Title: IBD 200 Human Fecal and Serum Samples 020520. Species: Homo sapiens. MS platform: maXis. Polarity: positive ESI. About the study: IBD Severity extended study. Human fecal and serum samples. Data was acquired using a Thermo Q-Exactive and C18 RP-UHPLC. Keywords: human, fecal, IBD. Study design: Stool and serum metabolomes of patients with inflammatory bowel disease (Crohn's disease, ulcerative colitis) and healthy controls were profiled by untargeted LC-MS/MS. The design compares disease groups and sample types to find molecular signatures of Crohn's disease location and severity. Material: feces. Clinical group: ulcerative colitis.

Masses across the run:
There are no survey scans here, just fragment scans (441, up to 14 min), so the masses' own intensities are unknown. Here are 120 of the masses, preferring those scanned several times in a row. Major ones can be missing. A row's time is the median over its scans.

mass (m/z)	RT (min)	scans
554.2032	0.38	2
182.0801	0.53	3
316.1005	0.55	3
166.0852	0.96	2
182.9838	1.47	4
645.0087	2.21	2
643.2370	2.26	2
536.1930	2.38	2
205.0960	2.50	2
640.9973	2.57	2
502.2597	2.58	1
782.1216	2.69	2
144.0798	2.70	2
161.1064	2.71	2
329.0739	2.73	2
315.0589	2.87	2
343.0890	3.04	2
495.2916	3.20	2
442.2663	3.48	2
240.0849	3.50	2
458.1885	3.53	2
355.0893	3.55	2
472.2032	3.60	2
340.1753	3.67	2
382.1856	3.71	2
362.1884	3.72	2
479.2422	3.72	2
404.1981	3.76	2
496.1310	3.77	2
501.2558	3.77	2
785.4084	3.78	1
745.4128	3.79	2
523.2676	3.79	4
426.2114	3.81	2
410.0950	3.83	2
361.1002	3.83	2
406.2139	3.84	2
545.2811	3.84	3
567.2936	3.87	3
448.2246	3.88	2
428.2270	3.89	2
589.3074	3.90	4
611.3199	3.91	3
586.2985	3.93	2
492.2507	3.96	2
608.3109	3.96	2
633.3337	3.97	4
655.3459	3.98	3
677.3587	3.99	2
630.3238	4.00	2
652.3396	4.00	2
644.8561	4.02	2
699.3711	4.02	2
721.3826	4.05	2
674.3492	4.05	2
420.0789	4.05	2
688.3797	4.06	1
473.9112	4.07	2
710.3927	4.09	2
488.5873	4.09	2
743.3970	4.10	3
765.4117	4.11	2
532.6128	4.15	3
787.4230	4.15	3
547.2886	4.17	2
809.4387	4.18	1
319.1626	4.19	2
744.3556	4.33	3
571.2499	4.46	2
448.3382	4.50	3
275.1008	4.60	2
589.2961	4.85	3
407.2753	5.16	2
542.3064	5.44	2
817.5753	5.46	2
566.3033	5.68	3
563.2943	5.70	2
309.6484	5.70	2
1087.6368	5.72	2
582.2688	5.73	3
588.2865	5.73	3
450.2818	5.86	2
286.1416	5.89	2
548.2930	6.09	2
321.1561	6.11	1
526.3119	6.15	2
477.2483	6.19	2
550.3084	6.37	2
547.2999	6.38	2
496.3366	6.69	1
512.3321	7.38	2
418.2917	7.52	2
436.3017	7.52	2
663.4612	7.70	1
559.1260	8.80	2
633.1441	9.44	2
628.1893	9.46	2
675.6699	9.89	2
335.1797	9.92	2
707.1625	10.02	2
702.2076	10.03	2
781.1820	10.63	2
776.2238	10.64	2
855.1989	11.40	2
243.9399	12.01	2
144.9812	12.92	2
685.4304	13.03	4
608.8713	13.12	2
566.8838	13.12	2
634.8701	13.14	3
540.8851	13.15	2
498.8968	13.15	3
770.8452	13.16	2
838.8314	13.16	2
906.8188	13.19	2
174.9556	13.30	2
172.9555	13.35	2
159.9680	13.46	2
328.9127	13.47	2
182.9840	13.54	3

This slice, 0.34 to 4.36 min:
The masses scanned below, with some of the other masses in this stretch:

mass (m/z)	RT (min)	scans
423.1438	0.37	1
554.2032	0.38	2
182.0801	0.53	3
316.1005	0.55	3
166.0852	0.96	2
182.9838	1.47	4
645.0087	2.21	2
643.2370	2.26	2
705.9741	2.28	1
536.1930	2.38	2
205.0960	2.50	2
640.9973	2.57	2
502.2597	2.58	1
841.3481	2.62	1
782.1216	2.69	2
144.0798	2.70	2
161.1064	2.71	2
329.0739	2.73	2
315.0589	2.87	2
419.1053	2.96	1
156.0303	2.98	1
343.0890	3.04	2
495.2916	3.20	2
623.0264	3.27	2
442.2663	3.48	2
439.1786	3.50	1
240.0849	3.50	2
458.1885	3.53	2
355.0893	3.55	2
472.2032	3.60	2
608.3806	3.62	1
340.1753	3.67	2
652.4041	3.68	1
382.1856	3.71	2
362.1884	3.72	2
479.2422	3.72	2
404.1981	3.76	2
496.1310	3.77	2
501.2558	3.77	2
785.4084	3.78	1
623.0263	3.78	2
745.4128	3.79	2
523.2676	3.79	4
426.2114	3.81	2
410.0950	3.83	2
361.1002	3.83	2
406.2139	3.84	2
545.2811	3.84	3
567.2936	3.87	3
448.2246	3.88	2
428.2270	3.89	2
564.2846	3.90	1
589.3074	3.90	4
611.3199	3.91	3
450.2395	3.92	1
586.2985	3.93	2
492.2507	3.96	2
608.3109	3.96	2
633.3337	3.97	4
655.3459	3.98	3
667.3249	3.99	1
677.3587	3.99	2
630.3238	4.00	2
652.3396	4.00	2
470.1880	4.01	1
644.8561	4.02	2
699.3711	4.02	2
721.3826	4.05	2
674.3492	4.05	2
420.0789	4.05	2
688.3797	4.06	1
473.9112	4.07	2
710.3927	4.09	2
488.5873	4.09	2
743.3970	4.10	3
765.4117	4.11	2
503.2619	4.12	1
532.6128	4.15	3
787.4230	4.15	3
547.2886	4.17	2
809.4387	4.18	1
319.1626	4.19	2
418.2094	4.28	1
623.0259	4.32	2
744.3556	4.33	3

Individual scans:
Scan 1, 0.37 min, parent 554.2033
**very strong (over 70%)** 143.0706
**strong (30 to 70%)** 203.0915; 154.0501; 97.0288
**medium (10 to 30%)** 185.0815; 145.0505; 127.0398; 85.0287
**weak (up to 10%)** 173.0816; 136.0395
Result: Tentative formulas, best first: C22H36NO15+ 0.74. If C22H36NO15+: peaks explained: 203.0915 C9H15O5+, 185.0815 C9H13O4+, 173.0816 C8H13O4+, 154.0501 C7H8NO3+, 145.0505 C6H9O4+, 143.0706 C7H11O3+, 136.0395 C7H6NO2+, 127.0398 C6H7O3+, 97.0288 C5H5O2+, 85.0287 C4H5O2+.

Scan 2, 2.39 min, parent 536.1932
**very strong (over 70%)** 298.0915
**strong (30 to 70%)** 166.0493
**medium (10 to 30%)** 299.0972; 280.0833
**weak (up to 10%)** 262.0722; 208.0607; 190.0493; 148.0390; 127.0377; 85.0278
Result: Tentative formulas, best first: C22H34NO14+ 0.63. If right, neutral C22H30O14, [M+NH4]+. If C22H34NO14+: fragment formulas: 298.0915 C13H16NO7+, 280.0833 C13H14NO6+, 262.0722 C13H12NO5+, 208.0607 C10H10NO4+, 190.0493 C10H8NO3+, 166.0493 C8H8NO3+, 85.0278 C4H5O2+.

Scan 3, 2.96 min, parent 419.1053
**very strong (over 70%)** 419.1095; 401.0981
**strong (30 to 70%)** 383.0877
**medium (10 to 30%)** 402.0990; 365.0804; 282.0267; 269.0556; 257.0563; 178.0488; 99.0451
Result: Mass differences fit H2O to 401.0981, 2 H2O to 383.0877, C6H10O5 to 257.0563. By mass alone: 99.0451 C5H7O2+.

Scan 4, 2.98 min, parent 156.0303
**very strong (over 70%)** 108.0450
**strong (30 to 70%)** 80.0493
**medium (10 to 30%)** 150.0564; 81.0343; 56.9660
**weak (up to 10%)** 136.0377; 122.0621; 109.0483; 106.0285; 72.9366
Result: By mass alone: 108.0450 C6H6NO+, 81.0343 C5H5O+, 80.0493 C5H6N+.

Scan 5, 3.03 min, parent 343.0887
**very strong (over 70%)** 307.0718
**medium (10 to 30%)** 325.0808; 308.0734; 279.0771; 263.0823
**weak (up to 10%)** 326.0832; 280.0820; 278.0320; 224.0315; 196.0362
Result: Ion C17H15N2O6+, likely [M+H]+ of C17H14N2O6; structure open.
Peaks:
  263.0823: C16H11N2O2+ (CH4O4 lost)
  279.0771: C16H11N2O3+ (CH2O2 + H2O lost)
  307.0718: C17H11N2O4+ (2 H2O lost)
  325.0808: C17H13N2O5+ (H2O lost)

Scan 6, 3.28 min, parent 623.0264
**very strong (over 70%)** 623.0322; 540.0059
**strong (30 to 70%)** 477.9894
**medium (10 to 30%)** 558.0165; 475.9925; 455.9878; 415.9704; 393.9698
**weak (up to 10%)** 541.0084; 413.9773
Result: Reads as inorganic or metal-containing ion.

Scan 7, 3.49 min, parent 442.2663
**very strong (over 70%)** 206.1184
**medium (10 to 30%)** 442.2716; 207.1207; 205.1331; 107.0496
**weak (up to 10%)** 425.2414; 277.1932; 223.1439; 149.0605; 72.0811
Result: Ion C25H36N3O4+, likely [M+H]+ of C25H35N3O4; structure open.
Candidates for C25H35N3O4 [M+H]+, with the chance of each:
  NCCCCN(CCCNC(=O)CCc1ccc(O)cc1)C(=O)CCc1ccc(O)cc1 (in silico) 0.11
  O=C(CCc1ccc(O)cc1)NCCCCNCCCNC(=O)CCc1ccc(O)cc1 (in silico) 0.05
  other 0.84
Peaks:
  72.0811: C4H10N+
  107.0496: C7H7O+
  149.0605: C9H9O2+
  205.1331: C12H17N2O+
  206.1184: C12H16NO2+
  223.1439: C12H19N2O2+
  277.1932: C16H25N2O2+
  442.2716: C25H36N3O4+ (precursor)

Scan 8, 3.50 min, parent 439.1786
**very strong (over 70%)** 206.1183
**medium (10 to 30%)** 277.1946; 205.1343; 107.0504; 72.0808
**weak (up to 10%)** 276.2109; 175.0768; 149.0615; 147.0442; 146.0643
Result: By mass alone: 107.0504 C7H7O+, 72.0808 C4H10N+.

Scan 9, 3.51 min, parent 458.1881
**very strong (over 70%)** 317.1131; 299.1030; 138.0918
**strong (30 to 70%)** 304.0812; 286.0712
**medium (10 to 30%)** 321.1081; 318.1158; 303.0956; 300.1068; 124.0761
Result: Ion formula probably C23H28N3O7+.
Peaks:
  124.0761: C7H10NO+
  138.0918: C8H12NO+
  286.0712: C15H12NO5+
  299.1030: C16H15N2O4+
  304.0812: C15H14NO6+
  317.1131: C16H17N2O5+
  321.1081: C15H17N2O6+

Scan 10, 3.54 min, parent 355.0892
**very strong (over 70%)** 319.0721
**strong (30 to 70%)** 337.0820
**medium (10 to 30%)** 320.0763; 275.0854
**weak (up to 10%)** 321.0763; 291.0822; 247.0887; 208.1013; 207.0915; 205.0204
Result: Tentative formulas, best first: C19H16FN2O2S+ 0.81. If right, neutral C19H15FN2O2S, [M+H]+. If C19H16FN2O2S+: assigned product ions: 337.0820 C19H14FN2OS+, 319.0721 C19H12FN2S+, 291.0822 C19H12FO2+. Mass differences fit H2O to 337.0820, 2 H2O to 319.0721.

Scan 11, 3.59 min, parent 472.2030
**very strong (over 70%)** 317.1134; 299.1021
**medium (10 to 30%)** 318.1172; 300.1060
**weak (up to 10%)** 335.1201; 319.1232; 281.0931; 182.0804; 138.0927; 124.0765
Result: Ion formula probably C24H30N3O7+.
Peaks:
  124.0765: C7H10NO+
  138.0927: C8H12NO+
  281.0931: C16H13N2O3+
  299.1021: C16H15N2O4+
  317.1134: C16H17N2O5+

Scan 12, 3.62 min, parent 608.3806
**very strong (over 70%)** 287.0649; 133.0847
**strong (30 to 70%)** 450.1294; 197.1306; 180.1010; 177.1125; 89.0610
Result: Composition C26H58NO14+; not identified further.

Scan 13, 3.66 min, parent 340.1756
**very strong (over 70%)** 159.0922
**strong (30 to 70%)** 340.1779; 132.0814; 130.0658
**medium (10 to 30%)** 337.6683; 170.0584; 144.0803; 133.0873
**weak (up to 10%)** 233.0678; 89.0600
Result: By mass alone: 159.0922 C10H11N2+, 132.0814 C9H10N+, 130.0658 C9H8N+, 89.0600 C4H9O2+.

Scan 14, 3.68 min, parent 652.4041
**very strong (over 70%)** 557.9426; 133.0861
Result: Likely HO-PEG14-OH, OCCOCCOCCOCCOCCOCCOCCOCCOCCOCCOCCOCCOCCOCCO (C28H58O15, [M+NH4]+). Class: Organooxygen compounds. A better scan would help confirm this.
Candidates for C28H58O15 [M+NH4]+, with the chance of each:
  HO-PEG14-OH, OCCOCCOCCOCCOCCOCCOCCOCCOCCOCCOCCOCCOCCOCCO 0.80
  other 0.20
Peaks:
  133.0861: C6H13O3+ (*CCOCCOCCO)

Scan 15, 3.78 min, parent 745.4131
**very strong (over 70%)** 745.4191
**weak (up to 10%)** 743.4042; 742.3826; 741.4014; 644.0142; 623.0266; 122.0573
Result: Ion formula probably C32H66NaO17+. This ion alone may not settle the call.

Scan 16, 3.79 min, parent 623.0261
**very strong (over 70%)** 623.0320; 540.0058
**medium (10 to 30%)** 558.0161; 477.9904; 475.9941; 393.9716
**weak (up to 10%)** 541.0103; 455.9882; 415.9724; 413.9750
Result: Reads as inorganic or metal-containing ion. A better scan would help confirm this.

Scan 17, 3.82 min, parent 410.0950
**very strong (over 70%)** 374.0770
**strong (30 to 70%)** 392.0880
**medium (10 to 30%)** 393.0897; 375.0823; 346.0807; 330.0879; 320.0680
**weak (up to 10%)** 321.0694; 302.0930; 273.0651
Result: Ion C20H16N3O7+, likely [M+H]+ of C20H15N3O7; structure open.
Peaks:
  273.0651: C17H9N2O2+
  302.0930: C18H12N3O2+
  320.0680: C17H10N3O4+ (C3H6O3 lost)
  330.0879: C19H12N3O3+ (CH4O4 lost)
  346.0807: C16H14N2O7+•
  374.0770: C20H12N3O5+ (2 H2O lost)
  392.0880: C20H14N3O6+ (H2O lost)

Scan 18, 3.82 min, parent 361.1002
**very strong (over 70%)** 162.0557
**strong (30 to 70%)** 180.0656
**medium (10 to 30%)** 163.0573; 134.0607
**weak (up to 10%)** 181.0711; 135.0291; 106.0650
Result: Ion C17H17N2O7+, likely [M+H]+ of C17H16N2O7; structure open.
Peaks:
  106.0650: C7H8N+
  134.0607: C8H8NO+
  162.0557: C9H8NO2+
  180.0656: C9H10NO3+

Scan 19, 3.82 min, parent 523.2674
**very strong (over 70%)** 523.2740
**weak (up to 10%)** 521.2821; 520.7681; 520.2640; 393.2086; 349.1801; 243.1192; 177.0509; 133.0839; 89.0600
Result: By mass alone: 89.0600 C4H9O2+.

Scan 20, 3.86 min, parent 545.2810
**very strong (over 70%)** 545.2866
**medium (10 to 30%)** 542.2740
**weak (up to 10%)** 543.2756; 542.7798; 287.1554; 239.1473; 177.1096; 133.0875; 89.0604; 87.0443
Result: By mass alone: 89.0604 C4H9O2+, 87.0443 C4H7O2+.

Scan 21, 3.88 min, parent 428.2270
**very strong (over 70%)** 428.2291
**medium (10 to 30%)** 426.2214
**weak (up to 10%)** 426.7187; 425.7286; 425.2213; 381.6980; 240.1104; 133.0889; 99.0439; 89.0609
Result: Ion formula probably C22H30N5O4+. A better scan would help confirm this.

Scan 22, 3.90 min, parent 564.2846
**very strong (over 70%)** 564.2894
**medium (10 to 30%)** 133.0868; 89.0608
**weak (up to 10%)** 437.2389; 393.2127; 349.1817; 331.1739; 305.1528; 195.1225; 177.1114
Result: By mass alone: 133.0868 C6H13O3+, 89.0608 C4H9O2+.

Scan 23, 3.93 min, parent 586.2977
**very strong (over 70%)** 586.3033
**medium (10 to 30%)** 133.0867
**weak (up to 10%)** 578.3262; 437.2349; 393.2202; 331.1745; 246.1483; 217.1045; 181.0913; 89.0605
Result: By mass alone: 133.0867 C6H13O3+, 89.0605 C4H9O2+.

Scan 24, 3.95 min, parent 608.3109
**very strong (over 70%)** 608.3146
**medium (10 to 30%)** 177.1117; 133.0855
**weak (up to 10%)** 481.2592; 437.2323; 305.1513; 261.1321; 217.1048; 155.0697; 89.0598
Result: By mass alone: 89.0598 C4H9O2+.

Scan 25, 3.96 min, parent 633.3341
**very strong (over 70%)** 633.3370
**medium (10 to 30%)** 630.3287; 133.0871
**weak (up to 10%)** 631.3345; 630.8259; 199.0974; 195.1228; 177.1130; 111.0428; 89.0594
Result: By mass alone: 133.0871 C6H13O3+, 89.0594 C4H9O2+.

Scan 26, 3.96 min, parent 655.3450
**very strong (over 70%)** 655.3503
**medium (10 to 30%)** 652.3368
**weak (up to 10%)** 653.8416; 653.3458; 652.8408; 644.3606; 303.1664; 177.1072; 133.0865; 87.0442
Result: Ion formula probably C28H56NaO15+. A better scan would help confirm this.

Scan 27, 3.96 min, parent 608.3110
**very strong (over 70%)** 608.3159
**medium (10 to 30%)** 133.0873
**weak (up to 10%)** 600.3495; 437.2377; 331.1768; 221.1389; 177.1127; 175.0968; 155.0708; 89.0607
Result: By mass alone: 133.0873 C6H13O3+, 89.0607 C4H9O2+.

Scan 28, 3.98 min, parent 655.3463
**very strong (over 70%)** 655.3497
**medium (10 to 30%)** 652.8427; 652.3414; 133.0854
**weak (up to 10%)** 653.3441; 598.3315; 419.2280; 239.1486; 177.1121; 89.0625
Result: Ion formula probably C28H56NaO15+. A better scan would help confirm this.

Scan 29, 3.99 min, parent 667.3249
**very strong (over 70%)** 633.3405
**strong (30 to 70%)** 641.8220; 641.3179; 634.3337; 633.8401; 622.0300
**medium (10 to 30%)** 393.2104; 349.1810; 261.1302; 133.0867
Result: By mass alone: 133.0867 C6H13O3+.

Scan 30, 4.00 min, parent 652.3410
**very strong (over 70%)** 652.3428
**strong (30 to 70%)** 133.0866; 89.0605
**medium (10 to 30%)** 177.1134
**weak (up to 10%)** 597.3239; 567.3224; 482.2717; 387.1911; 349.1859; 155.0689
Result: By mass alone: 133.0866 C6H13O3+, 89.0605 C4H9O2+.

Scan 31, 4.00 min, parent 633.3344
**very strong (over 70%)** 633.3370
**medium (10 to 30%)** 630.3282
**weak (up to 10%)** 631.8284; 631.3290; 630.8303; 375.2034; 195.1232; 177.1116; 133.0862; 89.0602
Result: By mass alone: 89.0602 C4H9O2+.

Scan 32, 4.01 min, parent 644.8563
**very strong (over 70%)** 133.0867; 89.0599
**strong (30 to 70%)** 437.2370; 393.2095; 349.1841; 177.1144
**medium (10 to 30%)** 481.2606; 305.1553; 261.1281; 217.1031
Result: By mass alone: 133.0867 C6H13O3+, 89.0599 C4H9O2+.

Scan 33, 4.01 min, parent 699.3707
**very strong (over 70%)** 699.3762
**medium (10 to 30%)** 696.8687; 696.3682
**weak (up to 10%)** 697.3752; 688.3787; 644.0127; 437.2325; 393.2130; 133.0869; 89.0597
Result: By mass alone: 133.0869 C6H13O3+, 89.0597 C4H9O2+.

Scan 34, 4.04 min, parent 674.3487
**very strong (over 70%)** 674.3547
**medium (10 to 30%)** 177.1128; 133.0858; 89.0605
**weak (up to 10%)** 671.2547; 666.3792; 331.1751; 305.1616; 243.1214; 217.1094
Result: Ion formula probably C37H48N5O7+. This spectrum alone may not be enough to confirm it.
Candidates for C37H47N5O7 [M+H]+, with the chance of each:
  COn1cc(CC2NC(=O)C(CCCCCC(=O)C(C)O)NC(=O)C3CCCCN3C(=O)C(Cc3ccccc3)NC2=O)c2ccccc21 (in silico) 0.13
  other 0.87
Peaks:
  217.1094: C11H13N4O+
  243.1214: C10H17N3O4+•
  331.1751: C16H27O7+
  674.3547: C37H48N5O7+ (precursor)

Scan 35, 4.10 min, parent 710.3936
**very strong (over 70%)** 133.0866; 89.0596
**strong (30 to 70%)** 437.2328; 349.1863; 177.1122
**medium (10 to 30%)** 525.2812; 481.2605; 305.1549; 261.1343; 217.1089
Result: By mass alone: 133.0866 C6H13O3+, 89.0596 C4H9O2+.

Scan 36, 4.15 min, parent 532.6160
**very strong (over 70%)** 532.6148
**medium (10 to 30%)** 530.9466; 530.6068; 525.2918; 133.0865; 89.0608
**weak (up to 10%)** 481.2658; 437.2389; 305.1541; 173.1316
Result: By mass alone: 133.0865 C6H13O3+, 89.0608 C4H9O2+.

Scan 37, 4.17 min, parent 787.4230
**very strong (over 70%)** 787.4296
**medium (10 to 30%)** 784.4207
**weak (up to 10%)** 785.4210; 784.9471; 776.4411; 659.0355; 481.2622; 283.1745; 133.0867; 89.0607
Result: By mass alone: 133.0867 C6H13O3+, 89.0607 C4H9O2+.

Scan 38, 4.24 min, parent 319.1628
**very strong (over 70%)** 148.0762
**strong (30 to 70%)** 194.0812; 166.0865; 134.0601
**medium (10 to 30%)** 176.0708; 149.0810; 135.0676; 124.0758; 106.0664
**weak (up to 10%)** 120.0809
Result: Ion C17H23N2O4+, likely [M+H]+ of C17H22N2O4; structure open.
Peaks:
  106.0664: C7H8N+
  120.0809: C8H10N+
  124.0758: C7H10NO+
  134.0601: C8H8NO+
  135.0676: C8H9NO+•
  148.0762: C9H10NO+
  166.0865: C9H12NO2+
  176.0708: C10H10NO2+
  194.0812: C10H12NO3+

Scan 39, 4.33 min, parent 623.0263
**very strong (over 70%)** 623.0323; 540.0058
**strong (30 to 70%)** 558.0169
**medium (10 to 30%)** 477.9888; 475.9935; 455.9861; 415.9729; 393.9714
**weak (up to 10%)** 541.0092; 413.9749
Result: Reads as inorganic or metal-containing ion.

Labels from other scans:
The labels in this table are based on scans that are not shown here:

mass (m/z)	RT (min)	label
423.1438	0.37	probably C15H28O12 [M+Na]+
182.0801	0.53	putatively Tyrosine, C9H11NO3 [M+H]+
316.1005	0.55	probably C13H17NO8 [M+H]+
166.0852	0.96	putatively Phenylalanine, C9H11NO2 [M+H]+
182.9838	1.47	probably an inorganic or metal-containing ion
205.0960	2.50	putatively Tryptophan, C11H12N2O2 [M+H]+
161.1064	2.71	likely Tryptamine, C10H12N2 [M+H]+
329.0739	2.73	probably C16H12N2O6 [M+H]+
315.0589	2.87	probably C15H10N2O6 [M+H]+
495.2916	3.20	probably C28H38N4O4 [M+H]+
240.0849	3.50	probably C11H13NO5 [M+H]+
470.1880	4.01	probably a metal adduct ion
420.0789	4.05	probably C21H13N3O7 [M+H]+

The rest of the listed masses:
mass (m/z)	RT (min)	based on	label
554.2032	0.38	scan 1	unknown
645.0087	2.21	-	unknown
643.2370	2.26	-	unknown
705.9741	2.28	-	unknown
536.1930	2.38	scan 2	unknown
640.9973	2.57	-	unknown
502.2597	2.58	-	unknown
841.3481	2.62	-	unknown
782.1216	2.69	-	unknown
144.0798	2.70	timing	probably [M+H-NH3]+ of the molecule that gives 161.1064 (likely Tryptamine)
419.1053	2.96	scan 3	unknown
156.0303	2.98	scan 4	unknown
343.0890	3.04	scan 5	probably C17H14N2O6 [M+H]+
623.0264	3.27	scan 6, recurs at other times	probably an inorganic or metal-containing ion (perhaps background, or a peak's tail)
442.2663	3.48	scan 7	probably C25H35N3O4 [M+H]+
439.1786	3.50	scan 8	unknown
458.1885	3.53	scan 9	tentatively C23H28N3O7+
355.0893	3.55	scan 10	unknown
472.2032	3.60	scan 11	tentatively C24H30N3O7+
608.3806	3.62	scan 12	probably C26H58NO14+
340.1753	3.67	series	probably a PEG-type polymer or detergent, one of a series 44.026 Da apart in neutral mass
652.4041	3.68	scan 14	likely HO-PEG14-OH, C28H58O15 [M+NH4]+, usually a lab contaminant
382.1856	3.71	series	probably a PEG-type polymer or detergent, one of a series 44.026 Da apart in neutral mass
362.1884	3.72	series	probably a PEG-type polymer or detergent, one of a series 44.026 Da apart in neutral mass
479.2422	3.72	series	probably a PEG-type polymer or detergent, one of a series 44.026 Da apart in neutral mass
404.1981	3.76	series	probably a PEG-type polymer or detergent, one of a series 44.026 Da apart in neutral mass
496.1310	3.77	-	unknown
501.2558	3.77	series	probably a PEG-type polymer or detergent, one of a series 44.026 Da apart in neutral mass
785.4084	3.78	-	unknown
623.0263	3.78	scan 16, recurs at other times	probably an inorganic or metal-containing ion (perhaps background, or a peak's tail)
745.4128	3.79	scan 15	tentatively C32H66NaO17+
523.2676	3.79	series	probably a PEG-type polymer or detergent, one of a series 44.026 Da apart in neutral mass
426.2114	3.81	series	probably a PEG-type polymer or detergent, one of a series 44.026 Da apart in neutral mass
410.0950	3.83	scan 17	probably C20H15N3O7 [M+H]+
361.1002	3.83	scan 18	probably C17H16N2O7 [M+H]+
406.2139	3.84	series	probably a PEG-type polymer or detergent, one of a series 44.026 Da apart in neutral mass
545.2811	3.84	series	probably a PEG-type polymer or detergent, one of a series 44.026 Da apart in neutral mass
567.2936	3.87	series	probably a PEG-type polymer or detergent, one of a series 44.026 Da apart in neutral mass
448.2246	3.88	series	probably a PEG-type polymer or detergent, one of a series 44.026 Da apart in neutral mass
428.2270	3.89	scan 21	tentatively C22H30N5O4+
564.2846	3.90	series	probably a PEG-type polymer or detergent, one of a series 44.026 Da apart in neutral mass
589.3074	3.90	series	probably a PEG-type polymer or detergent, one of a series 44.026 Da apart in neutral mass
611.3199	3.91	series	probably a PEG-type polymer or detergent, one of a series 44.026 Da apart in neutral mass
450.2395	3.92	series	probably a PEG-type polymer or detergent, one of a series 44.026 Da apart in neutral mass
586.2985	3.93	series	probably a PEG-type polymer or detergent, one of a series 44.026 Da apart in neutral mass
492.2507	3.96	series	probably a PEG-type polymer or detergent, one of a series 44.026 Da apart in neutral mass
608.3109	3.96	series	probably a PEG-type polymer or detergent, one of a series 44.026 Da apart in neutral mass
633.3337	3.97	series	probably a PEG-type polymer or detergent, one of a series 44.026 Da apart in neutral mass
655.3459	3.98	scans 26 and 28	tentatively C28H56NaO15+, in a PEG-type series, so probably a contaminant
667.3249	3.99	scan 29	unknown
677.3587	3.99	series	probably a PEG-type polymer or detergent, one of a series 44.026 Da apart in neutral mass
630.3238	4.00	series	probably a PEG-type polymer or detergent, one of a series 44.026 Da apart in neutral mass
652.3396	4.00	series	probably a PEG-type polymer or detergent, one of a series 44.026 Da apart in neutral mass
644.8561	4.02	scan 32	unknown
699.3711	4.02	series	probably a PEG-type polymer or detergent, one of a series 44.026 Da apart in neutral mass
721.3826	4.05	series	probably a PEG-type polymer or detergent, one of a series 44.026 Da apart in neutral mass
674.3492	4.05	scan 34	tentatively C37H48N5O7+
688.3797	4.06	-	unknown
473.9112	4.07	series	probably a PEG-type polymer or detergent, one of a series 44.026 Da apart in neutral mass
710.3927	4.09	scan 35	unknown
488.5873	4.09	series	probably a PEG-type polymer or detergent, one of a series 44.026 Da apart in neutral mass
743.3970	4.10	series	probably a PEG-type polymer or detergent, one of a series 44.026 Da apart in neutral mass
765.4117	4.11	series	probably a PEG-type polymer or detergent, one of a series 44.026 Da apart in neutral mass
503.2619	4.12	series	probably a PEG-type polymer or detergent, one of a series 44.026 Da apart in neutral mass
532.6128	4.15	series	probably a PEG-type polymer or detergent, one of a series 44.026 Da apart in neutral mass
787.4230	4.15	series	probably a PEG-type polymer or detergent, one of a series 44.026 Da apart in neutral mass
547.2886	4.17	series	probably a PEG-type polymer or detergent, one of a series 44.026 Da apart in neutral mass
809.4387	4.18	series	probably a PEG-type polymer or detergent, one of a series 44.026 Da apart in neutral mass
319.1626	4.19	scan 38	probably C17H22N2O4 [M+H]+
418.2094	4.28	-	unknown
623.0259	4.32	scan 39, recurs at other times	probably an inorganic or metal-containing ion (perhaps background, or a peak's tail)
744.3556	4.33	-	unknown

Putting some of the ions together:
- At 2.71 min, 2 masses probably come from one molecule, likely Tryptamine (C10H12N2): 161.1064 [M+H]+ and 144.0798 [M+H-NH3]+.